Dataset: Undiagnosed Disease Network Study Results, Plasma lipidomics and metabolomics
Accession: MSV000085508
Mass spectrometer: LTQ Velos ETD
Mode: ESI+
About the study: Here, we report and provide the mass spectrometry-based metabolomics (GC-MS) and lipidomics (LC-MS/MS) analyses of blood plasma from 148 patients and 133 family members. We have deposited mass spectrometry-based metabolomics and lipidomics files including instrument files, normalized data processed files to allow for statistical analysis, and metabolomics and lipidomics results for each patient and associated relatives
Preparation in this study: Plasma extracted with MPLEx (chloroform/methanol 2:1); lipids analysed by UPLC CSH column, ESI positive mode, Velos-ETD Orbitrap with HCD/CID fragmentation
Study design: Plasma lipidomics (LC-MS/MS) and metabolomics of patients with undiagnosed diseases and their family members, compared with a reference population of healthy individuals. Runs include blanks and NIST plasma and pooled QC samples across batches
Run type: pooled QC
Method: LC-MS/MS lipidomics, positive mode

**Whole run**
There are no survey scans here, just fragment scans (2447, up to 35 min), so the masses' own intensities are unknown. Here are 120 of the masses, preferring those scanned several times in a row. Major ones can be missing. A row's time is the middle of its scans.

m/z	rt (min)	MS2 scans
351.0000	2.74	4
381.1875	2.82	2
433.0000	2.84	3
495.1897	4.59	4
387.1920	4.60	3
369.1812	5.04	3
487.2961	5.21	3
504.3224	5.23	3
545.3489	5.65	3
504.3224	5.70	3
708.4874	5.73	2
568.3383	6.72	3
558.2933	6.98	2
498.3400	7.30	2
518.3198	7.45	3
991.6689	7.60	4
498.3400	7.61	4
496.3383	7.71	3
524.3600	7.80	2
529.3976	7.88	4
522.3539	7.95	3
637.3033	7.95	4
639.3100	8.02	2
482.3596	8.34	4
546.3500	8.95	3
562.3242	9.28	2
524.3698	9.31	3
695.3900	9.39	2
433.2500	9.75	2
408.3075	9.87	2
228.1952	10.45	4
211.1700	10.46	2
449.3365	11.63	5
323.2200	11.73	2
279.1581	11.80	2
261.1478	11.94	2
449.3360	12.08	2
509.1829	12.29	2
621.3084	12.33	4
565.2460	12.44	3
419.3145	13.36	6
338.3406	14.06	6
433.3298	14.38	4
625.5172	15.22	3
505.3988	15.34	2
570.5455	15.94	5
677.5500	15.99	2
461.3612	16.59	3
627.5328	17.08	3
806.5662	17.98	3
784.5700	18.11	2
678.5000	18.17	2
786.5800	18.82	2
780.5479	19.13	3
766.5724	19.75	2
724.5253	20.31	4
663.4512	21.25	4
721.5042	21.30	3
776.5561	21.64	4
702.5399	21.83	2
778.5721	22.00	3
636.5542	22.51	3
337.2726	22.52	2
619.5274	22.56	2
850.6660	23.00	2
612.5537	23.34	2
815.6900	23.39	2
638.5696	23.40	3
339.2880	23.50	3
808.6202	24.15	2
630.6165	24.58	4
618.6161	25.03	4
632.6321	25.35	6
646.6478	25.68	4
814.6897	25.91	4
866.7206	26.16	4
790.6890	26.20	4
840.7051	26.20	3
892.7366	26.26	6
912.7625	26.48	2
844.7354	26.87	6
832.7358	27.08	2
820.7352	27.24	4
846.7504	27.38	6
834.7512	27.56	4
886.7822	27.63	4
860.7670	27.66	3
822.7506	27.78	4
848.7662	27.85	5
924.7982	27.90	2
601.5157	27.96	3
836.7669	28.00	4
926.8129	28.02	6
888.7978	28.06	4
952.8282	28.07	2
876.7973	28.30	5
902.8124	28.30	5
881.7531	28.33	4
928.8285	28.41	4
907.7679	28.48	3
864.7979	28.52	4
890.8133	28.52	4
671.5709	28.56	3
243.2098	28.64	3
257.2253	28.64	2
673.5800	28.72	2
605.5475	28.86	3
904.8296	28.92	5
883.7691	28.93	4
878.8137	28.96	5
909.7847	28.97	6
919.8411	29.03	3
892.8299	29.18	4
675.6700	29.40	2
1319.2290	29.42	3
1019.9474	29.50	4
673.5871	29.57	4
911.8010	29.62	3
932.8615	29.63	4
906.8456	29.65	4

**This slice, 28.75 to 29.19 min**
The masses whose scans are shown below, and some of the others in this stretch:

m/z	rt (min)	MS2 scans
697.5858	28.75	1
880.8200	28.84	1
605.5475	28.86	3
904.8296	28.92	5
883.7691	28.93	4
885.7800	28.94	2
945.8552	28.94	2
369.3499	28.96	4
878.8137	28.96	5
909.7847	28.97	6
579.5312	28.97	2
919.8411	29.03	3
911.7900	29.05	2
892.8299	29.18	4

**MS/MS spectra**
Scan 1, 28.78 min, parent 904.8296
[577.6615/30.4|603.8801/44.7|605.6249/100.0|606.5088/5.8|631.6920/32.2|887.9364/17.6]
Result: Tentative composition C57H110NO6+.

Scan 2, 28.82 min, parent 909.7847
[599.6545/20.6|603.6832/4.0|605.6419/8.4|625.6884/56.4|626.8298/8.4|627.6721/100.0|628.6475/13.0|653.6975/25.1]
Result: Ion formula C57H106NaO6+; adduct and structure open. This scan alone may not settle the call.

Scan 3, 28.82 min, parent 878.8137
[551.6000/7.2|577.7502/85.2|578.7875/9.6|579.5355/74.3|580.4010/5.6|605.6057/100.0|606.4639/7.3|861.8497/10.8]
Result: Tentative composition C55H108NO6+.

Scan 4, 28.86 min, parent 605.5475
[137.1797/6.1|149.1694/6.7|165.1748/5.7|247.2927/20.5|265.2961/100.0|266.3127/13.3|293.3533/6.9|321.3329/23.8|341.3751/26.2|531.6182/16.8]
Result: Ion formula C39H73O4+; adduct and structure open. This scan alone may not settle the call.

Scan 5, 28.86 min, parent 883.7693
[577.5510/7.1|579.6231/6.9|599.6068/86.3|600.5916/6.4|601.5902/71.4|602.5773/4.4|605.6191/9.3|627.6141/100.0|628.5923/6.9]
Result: Ion formula C55H104NaO6+; adduct and structure open. Confidence 0.97. Likely class: Glycerolipids. This scan alone may not settle the call.
Peaks:
605.6191 C41H81O2+
599.6068 C40H80NaO+
577.5510 C36H74NaO3+

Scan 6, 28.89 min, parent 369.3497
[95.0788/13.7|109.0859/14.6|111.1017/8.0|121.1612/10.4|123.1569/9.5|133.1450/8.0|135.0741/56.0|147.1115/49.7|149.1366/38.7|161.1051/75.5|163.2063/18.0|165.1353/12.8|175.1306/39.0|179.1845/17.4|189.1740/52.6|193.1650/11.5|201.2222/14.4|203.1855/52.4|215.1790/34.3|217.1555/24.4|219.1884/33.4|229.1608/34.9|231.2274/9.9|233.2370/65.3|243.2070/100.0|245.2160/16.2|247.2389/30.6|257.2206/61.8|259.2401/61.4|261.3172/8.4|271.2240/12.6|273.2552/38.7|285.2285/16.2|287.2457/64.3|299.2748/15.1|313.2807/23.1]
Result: Tentative composition C27H45+. This scan alone may not settle the call. Much of the strong signal is not assigned to this ion.

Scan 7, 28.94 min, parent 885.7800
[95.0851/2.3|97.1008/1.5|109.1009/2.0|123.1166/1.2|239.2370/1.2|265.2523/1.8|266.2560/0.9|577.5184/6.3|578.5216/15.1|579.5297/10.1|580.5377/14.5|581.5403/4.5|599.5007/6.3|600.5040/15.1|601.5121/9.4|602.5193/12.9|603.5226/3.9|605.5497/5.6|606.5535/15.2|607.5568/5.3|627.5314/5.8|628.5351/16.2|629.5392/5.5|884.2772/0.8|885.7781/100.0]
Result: Small ions: 123.1166 C9H15+, 109.1009 C8H13+, 97.1008 C7H13+, 95.0851 C7H11+. No formula scored well. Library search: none.

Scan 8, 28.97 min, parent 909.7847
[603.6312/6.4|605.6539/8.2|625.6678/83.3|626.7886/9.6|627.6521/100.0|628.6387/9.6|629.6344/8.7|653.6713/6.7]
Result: Ion formula C57H106NaO6+; adduct and structure open. This scan alone may not settle the call.

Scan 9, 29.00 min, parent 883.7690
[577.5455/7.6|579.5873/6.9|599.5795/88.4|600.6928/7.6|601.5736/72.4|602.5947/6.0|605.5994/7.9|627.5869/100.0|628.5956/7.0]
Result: Ion formula C55H104NaO6+; adduct and structure open. This scan alone may not settle the call.

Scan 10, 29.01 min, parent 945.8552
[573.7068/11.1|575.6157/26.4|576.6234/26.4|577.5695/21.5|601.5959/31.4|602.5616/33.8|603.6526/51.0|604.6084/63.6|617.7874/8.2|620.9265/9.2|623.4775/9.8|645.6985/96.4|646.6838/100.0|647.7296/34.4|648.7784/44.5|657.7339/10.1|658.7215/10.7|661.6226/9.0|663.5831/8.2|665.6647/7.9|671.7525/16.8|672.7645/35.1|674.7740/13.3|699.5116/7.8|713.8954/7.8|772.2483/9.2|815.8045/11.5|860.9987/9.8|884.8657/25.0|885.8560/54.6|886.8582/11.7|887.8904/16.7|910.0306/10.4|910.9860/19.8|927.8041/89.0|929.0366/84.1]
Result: Tentative composition C59H113N2O6+. This ion alone may not settle the call.

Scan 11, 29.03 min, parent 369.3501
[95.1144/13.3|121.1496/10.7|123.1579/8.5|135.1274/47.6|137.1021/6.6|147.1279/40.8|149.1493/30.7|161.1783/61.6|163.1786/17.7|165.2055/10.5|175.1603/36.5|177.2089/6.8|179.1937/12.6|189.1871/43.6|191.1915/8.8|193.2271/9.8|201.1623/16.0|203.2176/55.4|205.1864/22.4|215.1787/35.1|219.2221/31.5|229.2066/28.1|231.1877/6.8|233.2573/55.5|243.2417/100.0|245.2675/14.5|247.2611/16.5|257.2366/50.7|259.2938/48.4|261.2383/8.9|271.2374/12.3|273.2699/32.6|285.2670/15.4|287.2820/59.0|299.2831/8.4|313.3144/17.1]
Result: Ion formula C27H45+; adduct and structure open. This scan alone may not settle the call. Much of the strong signal is not assigned to this ion.

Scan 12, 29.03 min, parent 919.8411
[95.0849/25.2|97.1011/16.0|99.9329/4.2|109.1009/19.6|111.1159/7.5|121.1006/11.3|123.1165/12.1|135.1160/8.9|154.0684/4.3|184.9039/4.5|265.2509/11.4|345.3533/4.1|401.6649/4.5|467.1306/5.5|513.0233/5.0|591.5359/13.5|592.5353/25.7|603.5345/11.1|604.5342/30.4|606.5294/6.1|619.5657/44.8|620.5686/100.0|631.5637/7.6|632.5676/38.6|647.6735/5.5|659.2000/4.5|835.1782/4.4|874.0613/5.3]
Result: Tentative composition C57H111N2O6+. This ion alone may not settle the call. Confidence 0.69.
Peaks:
631.5637 C41H75O4+
619.5657 C40H75O4+
603.5345 C39H71O4+
591.5359 C38H71O4+
265.2509 C18H33O+
135.1160 C10H15+
123.1165 C9H15+
121.1006 C9H13+
111.1159 C8H15+
109.1009 C8H13+
97.1011 C7H13+
95.0849 C7H11+

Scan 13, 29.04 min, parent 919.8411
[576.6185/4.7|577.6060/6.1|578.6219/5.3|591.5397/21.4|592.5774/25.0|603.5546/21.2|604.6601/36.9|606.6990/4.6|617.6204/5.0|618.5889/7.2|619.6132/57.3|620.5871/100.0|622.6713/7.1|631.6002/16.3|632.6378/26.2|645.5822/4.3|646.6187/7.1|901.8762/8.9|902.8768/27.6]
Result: Tentative composition C57H111N2O6+. This ion alone may not settle the call.

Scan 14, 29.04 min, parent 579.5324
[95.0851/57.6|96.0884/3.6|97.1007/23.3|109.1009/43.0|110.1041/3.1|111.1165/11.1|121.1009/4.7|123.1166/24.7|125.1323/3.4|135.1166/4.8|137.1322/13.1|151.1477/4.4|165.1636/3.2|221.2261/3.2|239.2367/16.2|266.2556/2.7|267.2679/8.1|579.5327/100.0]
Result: Tentative composition C37H71O4+.
Peaks:
579.5327 C37H71O4+ precursor
267.2679 C18H35O+
239.2367 C16H31O+
221.2261 C16H29+
165.1636 C12H21+
151.1477 C11H19+
137.1322 C10H17+
135.1166 C10H15+
125.1323 C9H17+
123.1166 C9H15+
121.1009 C9H13+
111.1165 C8H15+
109.1009 C8H13+
97.1007 C7H13+
95.0851 C7H11+

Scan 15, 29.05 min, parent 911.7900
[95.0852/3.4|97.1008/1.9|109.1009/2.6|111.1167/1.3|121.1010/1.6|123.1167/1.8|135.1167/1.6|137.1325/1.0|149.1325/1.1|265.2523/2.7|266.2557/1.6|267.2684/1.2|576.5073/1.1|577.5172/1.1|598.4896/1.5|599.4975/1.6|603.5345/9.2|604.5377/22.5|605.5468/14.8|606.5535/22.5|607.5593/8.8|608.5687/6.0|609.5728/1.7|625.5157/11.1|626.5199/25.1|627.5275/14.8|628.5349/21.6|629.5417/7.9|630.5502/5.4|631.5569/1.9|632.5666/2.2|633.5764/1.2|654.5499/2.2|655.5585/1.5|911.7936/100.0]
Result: Tentative composition C57H106NaO6+.

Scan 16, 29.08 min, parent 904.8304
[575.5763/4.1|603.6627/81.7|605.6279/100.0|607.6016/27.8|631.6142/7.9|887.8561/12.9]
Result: Ion formula C57H110NO6+; adduct and structure open. This scan alone may not settle the call.

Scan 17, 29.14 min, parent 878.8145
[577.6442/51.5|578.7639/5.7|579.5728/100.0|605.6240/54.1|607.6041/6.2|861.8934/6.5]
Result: Ion formula C55H108NO6+; adduct and structure open. This scan alone may not settle the call.

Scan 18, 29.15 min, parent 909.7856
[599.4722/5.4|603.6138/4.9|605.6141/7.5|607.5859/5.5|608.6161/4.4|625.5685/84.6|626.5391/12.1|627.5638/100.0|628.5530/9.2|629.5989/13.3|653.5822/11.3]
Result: Ion formula C57H106NaO6+; adduct and structure open. This scan alone may not settle the call.

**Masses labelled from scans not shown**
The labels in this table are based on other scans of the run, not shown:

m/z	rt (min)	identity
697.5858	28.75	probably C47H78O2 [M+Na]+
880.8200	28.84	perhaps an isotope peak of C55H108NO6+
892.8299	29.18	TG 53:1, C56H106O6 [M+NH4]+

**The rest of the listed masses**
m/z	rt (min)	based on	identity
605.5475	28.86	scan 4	probably C39H73O4+
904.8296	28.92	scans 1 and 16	tentatively C57H110NO6+
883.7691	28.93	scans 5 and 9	probably C55H104NaO6+
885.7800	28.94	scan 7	unknown
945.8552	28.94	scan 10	tentatively C59H113N2O6+
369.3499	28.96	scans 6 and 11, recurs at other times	tentatively C27H45+ (the spectrum may be mixed) (perhaps background, or a peak's tail)
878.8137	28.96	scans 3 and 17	tentatively C55H108NO6+
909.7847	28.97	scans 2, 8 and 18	probably C57H106NaO6+
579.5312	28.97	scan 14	tentatively C37H71O4+
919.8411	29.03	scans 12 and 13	tentatively C57H111N2O6+
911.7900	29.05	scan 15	perhaps an isotope peak of C57H106NaO6+